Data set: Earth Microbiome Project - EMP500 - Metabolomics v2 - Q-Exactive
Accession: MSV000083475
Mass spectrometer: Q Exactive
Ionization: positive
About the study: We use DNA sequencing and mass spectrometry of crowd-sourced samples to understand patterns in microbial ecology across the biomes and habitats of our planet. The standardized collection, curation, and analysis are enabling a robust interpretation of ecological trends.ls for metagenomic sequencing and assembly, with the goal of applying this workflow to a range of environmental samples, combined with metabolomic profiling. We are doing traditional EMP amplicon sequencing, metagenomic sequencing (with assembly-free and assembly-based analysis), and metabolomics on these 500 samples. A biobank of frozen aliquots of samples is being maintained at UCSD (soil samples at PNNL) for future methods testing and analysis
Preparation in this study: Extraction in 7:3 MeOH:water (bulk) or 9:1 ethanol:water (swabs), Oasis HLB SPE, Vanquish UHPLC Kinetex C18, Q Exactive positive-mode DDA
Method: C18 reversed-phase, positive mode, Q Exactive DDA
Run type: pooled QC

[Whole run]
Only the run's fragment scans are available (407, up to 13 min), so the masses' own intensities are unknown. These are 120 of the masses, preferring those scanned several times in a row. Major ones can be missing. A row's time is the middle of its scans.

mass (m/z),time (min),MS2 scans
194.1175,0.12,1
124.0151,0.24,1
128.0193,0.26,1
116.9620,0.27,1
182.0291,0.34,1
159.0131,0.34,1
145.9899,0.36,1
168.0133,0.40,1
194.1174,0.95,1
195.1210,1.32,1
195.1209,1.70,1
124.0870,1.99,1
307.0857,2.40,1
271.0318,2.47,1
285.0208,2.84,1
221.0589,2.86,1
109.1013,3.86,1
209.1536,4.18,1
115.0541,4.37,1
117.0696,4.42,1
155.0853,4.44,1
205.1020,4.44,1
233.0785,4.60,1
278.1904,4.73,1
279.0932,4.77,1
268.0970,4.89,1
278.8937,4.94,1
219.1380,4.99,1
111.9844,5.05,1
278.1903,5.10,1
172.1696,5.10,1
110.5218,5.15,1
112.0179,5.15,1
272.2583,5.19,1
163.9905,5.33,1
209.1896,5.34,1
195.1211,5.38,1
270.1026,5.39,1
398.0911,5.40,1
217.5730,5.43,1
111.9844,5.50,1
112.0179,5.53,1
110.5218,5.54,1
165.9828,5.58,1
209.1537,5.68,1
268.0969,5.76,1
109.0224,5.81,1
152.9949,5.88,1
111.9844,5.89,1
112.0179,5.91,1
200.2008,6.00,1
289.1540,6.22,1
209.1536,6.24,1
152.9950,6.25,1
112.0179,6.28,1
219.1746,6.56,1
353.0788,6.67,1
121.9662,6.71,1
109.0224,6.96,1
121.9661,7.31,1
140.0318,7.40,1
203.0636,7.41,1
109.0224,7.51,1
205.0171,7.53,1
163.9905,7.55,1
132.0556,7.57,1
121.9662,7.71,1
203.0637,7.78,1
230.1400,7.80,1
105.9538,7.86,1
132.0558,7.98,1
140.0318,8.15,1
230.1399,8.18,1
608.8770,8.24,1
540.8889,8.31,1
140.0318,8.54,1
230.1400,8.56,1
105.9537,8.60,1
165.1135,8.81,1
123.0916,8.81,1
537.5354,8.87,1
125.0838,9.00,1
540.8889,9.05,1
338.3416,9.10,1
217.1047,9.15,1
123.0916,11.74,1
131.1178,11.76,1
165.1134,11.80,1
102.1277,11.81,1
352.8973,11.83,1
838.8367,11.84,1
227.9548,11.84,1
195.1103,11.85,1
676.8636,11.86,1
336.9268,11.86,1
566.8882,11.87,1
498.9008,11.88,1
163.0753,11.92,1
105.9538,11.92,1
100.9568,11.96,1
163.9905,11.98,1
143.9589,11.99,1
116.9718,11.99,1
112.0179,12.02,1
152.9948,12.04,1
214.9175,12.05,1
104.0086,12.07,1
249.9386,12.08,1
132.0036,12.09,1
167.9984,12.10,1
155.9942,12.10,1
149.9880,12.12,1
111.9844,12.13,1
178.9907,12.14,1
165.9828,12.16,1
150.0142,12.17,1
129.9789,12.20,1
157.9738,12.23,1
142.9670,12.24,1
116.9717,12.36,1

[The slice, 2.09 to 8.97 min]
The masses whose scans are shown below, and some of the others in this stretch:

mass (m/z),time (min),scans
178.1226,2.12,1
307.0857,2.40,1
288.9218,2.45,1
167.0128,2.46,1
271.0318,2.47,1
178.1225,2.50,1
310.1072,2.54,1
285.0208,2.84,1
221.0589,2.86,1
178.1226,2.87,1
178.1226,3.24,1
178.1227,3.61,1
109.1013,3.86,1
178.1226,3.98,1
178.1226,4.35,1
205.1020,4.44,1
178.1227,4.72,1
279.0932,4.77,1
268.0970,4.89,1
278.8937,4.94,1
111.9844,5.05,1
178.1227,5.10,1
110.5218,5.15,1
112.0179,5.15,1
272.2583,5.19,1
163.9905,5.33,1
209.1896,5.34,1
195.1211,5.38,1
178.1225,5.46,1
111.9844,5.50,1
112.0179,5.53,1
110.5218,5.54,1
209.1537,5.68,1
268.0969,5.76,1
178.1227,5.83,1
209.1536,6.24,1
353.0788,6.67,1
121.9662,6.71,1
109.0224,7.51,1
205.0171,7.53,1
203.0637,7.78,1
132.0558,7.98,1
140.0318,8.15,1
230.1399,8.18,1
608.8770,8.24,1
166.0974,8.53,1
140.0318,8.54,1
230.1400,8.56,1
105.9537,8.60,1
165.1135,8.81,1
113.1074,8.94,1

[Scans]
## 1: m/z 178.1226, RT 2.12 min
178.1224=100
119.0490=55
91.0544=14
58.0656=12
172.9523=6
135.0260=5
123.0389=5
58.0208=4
Ion formula C11H16NO+; adduct and structure open.
Candidates for C11H16NO [M]+, with the chance of each: (3-formylphenyl)methyl-trimethylazanium, C[N+](C)(C)Cc1cccc(C=O)c1 0.34; (2-formylphenyl)methyl-trimethylazanium, C[N+](C)(C)Cc1ccccc1C=O 0.27; trimethyl(phenacyl)azanium, C[N+](C)(C)CC(=O)c1ccccc1 0.16; (4-formylphenyl)methyl-trimethylazanium, C[N+](C)(C)Cc1ccc(C=O)cc1 0.04; not listed 0.19
Annotated peaks: 178.1224 = C11H16NO+ precursor; 119.0490 = C8H7O+ (loss of C3H9N); 91.0544 = C7H7+ (loss of C4H9NO); 58.0656 = C3H8N+ (loss of C8H8O)

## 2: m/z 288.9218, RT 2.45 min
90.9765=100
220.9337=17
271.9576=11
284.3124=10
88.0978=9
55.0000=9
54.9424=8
Likely inorganic or metal-containing ion.

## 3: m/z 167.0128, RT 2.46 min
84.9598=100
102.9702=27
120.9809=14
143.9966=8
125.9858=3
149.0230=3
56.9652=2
Likely inorganic or metal-containing ion.

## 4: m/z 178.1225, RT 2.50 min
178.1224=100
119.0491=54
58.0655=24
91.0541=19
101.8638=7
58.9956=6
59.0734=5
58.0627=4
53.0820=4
Ion formula C11H16NO+; adduct and structure open.
Candidates for C11H16NO [M]+, with the chance of each: (3-formylphenyl)methyl-trimethylazanium, C[N+](C)(C)Cc1cccc(C=O)c1 0.33; (2-formylphenyl)methyl-trimethylazanium, C[N+](C)(C)Cc1ccccc1C=O 0.27; trimethyl(phenacyl)azanium, C[N+](C)(C)CC(=O)c1ccccc1 0.16; (4-formylphenyl)methyl-trimethylazanium, C[N+](C)(C)Cc1ccc(C=O)cc1 0.04; not listed 0.20
Annotated peaks: 178.1224 = C11H16NO+ precursor; 119.0491 = C8H7O+ (loss of C3H9N); 91.0541 = C7H7+ (loss of C4H9NO); 58.0655 = C3H8N+ (loss of C8H8O)

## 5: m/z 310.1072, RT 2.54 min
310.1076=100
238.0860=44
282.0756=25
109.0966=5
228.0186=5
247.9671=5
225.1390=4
Best ion formula, uncertain: C18H16NO4+.
Candidates for C18H15NO4 [M+H]+, with the chance of each: ethyl 4-(1,3-dioxo-4H-isoquinolin-2-yl)benzoate, CCOC(=O)c1ccc(N2C(=O)Cc3ccccc3C2=O)cc1 0.29; not listed 0.71
Annotated peaks: 310.1076 = C18H16NO4+ precursor; 282.0756 = C16H12NO4+ (loss of C2H4); 238.0860 = C15H12NO2+ (loss of C3H4O2)

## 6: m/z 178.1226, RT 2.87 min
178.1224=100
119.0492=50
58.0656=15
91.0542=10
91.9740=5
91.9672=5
Ion formula C11H16NO+; adduct and structure open.
Candidates for C11H16NO [M]+, with the chance of each: (3-formylphenyl)methyl-trimethylazanium, C[N+](C)(C)Cc1cccc(C=O)c1 0.34; (2-formylphenyl)methyl-trimethylazanium, C[N+](C)(C)Cc1ccccc1C=O 0.27; trimethyl(phenacyl)azanium, C[N+](C)(C)CC(=O)c1ccccc1 0.16; (4-formylphenyl)methyl-trimethylazanium, C[N+](C)(C)Cc1ccc(C=O)cc1 0.04; not listed 0.19
Annotated peaks: 178.1224 = C11H16NO+ precursor; 119.0492 = C8H7O+ (loss of C3H9N); 91.0542 = C7H7+ (loss of C4H9NO); 58.0656 = C3H8N+ (loss of C8H8O)

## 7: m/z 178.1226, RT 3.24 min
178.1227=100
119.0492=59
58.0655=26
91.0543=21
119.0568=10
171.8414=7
Likely formula C11H15NO ([M+H]+, ion C11H16NO+).
Candidates for C11H16NO [M]+, with the chance of each: trimethyl(phenacyl)azanium, C[N+](C)(C)CC(=O)c1ccccc1 0.15; (3-formylphenyl)methyl-trimethylazanium, C[N+](C)(C)Cc1cccc(C=O)c1 0.04; [(E)-2-(4-hydroxyphenyl)ethenyl]-trimethylazanium, C[N+](C)(C)C=Cc1ccc(O)cc1 0.03; not listed 0.78
Annotated peaks: 178.1227 = C11H16NO+ precursor; 119.0492 = C8H7O+ (loss of C3H9N); 91.0543 = C7H7+ (loss of C4H9NO); 58.0655 = C3H8N+ (loss of C8H8O)

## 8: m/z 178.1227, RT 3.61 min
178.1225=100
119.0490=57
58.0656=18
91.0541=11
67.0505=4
Ion formula C11H16NO+; adduct and structure open.
Candidates for C11H16NO [M]+, with the chance of each: (3-formylphenyl)methyl-trimethylazanium, C[N+](C)(C)Cc1cccc(C=O)c1 0.34; (2-formylphenyl)methyl-trimethylazanium, C[N+](C)(C)Cc1ccccc1C=O 0.27; trimethyl(phenacyl)azanium, C[N+](C)(C)CC(=O)c1ccccc1 0.16; (4-formylphenyl)methyl-trimethylazanium, C[N+](C)(C)Cc1ccc(C=O)cc1 0.04; not listed 0.19
Annotated peaks: 178.1225 = C11H16NO+ precursor; 119.0490 = C8H7O+ (loss of C3H9N); 91.0541 = C7H7+ (loss of C4H9NO); 58.0656 = C3H8N+ (loss of C8H8O)

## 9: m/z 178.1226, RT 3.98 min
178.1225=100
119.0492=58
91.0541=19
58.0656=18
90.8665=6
Ion formula C11H16NO+; adduct and structure open. Class: Benzene and substituted derivatives.
Candidates for C11H16NO [M]+, with the chance of each: (3-formylphenyl)methyl-trimethylazanium, C[N+](C)(C)Cc1cccc(C=O)c1 0.34; (2-formylphenyl)methyl-trimethylazanium, C[N+](C)(C)Cc1ccccc1C=O 0.27; trimethyl(phenacyl)azanium, C[N+](C)(C)CC(=O)c1ccccc1 0.16; (4-formylphenyl)methyl-trimethylazanium, C[N+](C)(C)Cc1ccc(C=O)cc1 0.04; not listed 0.19
Annotated peaks: 178.1225 = C11H16NO+ precursor; 119.0492 = C8H7O+ (loss of C3H9N); 91.0541 = C7H7+ (loss of C4H9NO); 58.0656 = C3H8N+ (loss of C8H8O)

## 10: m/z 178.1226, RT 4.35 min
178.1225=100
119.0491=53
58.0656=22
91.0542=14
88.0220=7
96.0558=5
Ion formula C11H16NO+; adduct and structure open. Class: Benzene and substituted derivatives.
Candidates for C11H16NO [M]+, with the chance of each: (3-formylphenyl)methyl-trimethylazanium, C[N+](C)(C)Cc1cccc(C=O)c1 0.34; (2-formylphenyl)methyl-trimethylazanium, C[N+](C)(C)Cc1ccccc1C=O 0.27; trimethyl(phenacyl)azanium, C[N+](C)(C)CC(=O)c1ccccc1 0.16; (4-formylphenyl)methyl-trimethylazanium, C[N+](C)(C)Cc1ccc(C=O)cc1 0.04; not listed 0.19
Annotated peaks: 178.1225 = C11H16NO+ precursor; 119.0491 = C8H7O+ (loss of C3H9N); 91.0542 = C7H7+ (loss of C4H9NO); 58.0656 = C3H8N+ (loss of C8H8O)

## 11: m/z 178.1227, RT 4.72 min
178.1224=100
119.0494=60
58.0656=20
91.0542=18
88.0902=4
Ion formula C11H16NO+; adduct and structure open.
Candidates for C11H16NO [M]+, with the chance of each: (3-formylphenyl)methyl-trimethylazanium, C[N+](C)(C)Cc1cccc(C=O)c1 0.34; (2-formylphenyl)methyl-trimethylazanium, C[N+](C)(C)Cc1ccccc1C=O 0.27; trimethyl(phenacyl)azanium, C[N+](C)(C)CC(=O)c1ccccc1 0.16; (4-formylphenyl)methyl-trimethylazanium, C[N+](C)(C)Cc1ccc(C=O)cc1 0.04; not listed 0.19
Annotated peaks: 178.1224 = C11H16NO+ precursor; 119.0494 = C8H7O+ (loss of C3H9N); 91.0542 = C7H7+ (loss of C4H9NO); 58.0656 = C3H8N+ (loss of C8H8O)

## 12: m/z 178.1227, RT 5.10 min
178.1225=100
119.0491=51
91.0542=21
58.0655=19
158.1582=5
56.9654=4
Ion formula C11H16NO+; adduct and structure open.
Candidates for C11H16NO [M]+, with the chance of each: (3-formylphenyl)methyl-trimethylazanium, C[N+](C)(C)Cc1cccc(C=O)c1 0.34; (2-formylphenyl)methyl-trimethylazanium, C[N+](C)(C)Cc1ccccc1C=O 0.27; trimethyl(phenacyl)azanium, C[N+](C)(C)CC(=O)c1ccccc1 0.16; (4-formylphenyl)methyl-trimethylazanium, C[N+](C)(C)Cc1ccc(C=O)cc1 0.04; not listed 0.19
Annotated peaks: 178.1225 = C11H16NO+ precursor; 119.0491 = C8H7O+ (loss of C3H9N); 91.0542 = C7H7+ (loss of C4H9NO); 58.0655 = C3H8N+ (loss of C8H8O)

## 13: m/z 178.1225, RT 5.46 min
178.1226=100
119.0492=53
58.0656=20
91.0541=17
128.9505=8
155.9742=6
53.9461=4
Ion formula C11H16NO+; adduct and structure open.
Candidates for C11H16NO [M]+, with the chance of each: (3-formylphenyl)methyl-trimethylazanium, C[N+](C)(C)Cc1cccc(C=O)c1 0.34; (2-formylphenyl)methyl-trimethylazanium, C[N+](C)(C)Cc1ccccc1C=O 0.27; trimethyl(phenacyl)azanium, C[N+](C)(C)CC(=O)c1ccccc1 0.16; (4-formylphenyl)methyl-trimethylazanium, C[N+](C)(C)Cc1ccc(C=O)cc1 0.04; not listed 0.19
Annotated peaks: 178.1226 = C11H16NO+ precursor; 119.0492 = C8H7O+ (loss of C3H9N); 91.0541 = C7H7+ (loss of C4H9NO); 58.0656 = C3H8N+ (loss of C8H8O)

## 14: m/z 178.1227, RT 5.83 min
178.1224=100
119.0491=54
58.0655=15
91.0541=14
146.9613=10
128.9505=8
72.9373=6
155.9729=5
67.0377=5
Ion formula C11H16NO+; adduct and structure open.
Candidates for C11H16NO [M]+, with the chance of each: (2-formylphenyl)methyl-trimethylazanium, C[N+](C)(C)Cc1ccccc1C=O 0.22; trimethyl(phenacyl)azanium, C[N+](C)(C)CC(=O)c1ccccc1 0.17; (3-formylphenyl)methyl-trimethylazanium, C[N+](C)(C)Cc1cccc(C=O)c1 0.11; (4-formylphenyl)methyl-trimethylazanium, C[N+](C)(C)Cc1ccc(C=O)cc1 0.07; not listed 0.43
Annotated peaks: 178.1224 = C11H16NO+ precursor; 119.0491 = C8H7O+ (loss of C3H9N); 91.0541 = C7H7+ (loss of C4H9NO); 58.0655 = C3H8N+ (loss of C8H8O)

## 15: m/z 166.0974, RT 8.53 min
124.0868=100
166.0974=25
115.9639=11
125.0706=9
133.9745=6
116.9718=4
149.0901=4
Likely formula C8H11N3O ([M+H]+, ion C8H12N3O+). Class: Organonitrogen compounds.
Candidates for C8H11N3O [M+H]+, with the chance of each: N-(4,6-dimethylpyrimidin-2-yl)acetamide, CC(=O)Nc1nc(C)cc(C)n1 0.05; N-(2,5-dimethylpyrimidin-4-yl)acetamide, CC(=O)Nc1nc(C)ncc1C (in silico) 0.05; not listed 0.90
Annotated peaks: 166.0974 = C8H12N3O+ precursor; 125.0706 = C6H9N2O+ (loss of C2H3N); 124.0868 = C6H10N3+ (loss of C2H2O)

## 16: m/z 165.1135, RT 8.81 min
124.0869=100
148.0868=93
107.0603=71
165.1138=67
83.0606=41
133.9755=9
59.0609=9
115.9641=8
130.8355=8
Ion formula C8H13N4+; adduct and structure open.
Annotated peaks: 165.1138 = C8H13N4+ precursor; 148.0868 = C8H10N3+ (loss of NH3); 124.0869 = C6H10N3+ (loss of C2H3N); 107.0603 = C6H7N2+ (loss of C2H6N2); 83.0606 = C4H7N2+ (loss of C4H6N2); 59.0609 = C2H7N2+ (loss of C6H6N2)

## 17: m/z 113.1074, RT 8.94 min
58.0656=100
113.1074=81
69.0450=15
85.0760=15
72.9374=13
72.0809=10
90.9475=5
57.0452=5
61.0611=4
Likely formula C6H12N2 ([M+H]+, ion C6H13N2+).
Annotated peaks: 113.1074 = C6H13N2+ precursor; 85.0760 = C4H9N2+ (loss of C2H4); 72.0809 = C4H10N+ (loss of C2H3N); 69.0450 = C3H5N2+ (loss of C3H8); 58.0656 = C3H8N+ (loss of C3H5N); 57.0452 = C2H5N2+ (loss of C4H8)

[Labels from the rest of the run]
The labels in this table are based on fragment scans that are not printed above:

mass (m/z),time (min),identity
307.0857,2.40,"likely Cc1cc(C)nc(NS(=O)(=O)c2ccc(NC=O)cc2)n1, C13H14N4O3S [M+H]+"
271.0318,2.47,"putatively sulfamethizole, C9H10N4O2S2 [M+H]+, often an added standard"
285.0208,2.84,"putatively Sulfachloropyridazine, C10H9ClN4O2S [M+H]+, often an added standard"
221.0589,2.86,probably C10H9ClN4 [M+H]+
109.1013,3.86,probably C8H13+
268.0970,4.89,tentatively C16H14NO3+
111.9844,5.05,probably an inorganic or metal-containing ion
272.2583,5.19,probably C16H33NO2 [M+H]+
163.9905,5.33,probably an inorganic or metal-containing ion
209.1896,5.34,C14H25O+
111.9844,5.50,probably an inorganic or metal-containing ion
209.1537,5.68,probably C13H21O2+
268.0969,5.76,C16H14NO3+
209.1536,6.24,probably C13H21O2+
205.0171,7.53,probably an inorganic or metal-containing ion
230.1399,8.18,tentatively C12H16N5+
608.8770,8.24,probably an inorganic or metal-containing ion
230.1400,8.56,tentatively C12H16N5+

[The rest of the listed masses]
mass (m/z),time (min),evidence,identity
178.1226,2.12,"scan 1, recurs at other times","C11H16NO+ (perhaps background, or a peak's tail)"
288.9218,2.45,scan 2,probably an inorganic or metal-containing ion
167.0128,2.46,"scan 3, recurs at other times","probably an inorganic or metal-containing ion (perhaps background, or a peak's tail)"
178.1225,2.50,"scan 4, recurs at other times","C11H16NO+ (perhaps background, or a peak's tail)"
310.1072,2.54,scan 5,tentatively C18H16NO4+
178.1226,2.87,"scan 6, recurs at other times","C11H16NO+ (perhaps background, or a peak's tail)"
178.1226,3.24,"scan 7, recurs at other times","probably C11H15NO [M+H]+ (perhaps background, or a peak's tail)"
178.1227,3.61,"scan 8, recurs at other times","C11H16NO+ (perhaps background, or a peak's tail)"
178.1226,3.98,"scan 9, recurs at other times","C11H16NO+ (perhaps background, or a peak's tail)"
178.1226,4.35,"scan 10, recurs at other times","C11H16NO+ (perhaps background, or a peak's tail)"
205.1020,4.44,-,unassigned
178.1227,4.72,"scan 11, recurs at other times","C11H16NO+ (perhaps background, or a peak's tail)"
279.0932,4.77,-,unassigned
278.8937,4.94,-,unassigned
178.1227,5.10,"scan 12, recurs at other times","C11H16NO+ (perhaps background, or a peak's tail)"
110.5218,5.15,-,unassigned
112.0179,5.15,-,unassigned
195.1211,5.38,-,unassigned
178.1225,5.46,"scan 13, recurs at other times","C11H16NO+ (perhaps background, or a peak's tail)"
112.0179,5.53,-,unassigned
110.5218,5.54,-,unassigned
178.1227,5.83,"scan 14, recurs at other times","C11H16NO+ (perhaps background, or a peak's tail)"
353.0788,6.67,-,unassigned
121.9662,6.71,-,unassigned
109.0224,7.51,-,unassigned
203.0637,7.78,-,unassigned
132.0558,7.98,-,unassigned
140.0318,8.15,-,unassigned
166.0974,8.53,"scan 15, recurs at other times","probably C8H11N3O [M+H]+ (perhaps background, or a peak's tail)"
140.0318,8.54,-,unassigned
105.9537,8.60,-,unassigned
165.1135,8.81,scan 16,C8H13N4+
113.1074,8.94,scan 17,probably C6H12N2 [M+H]+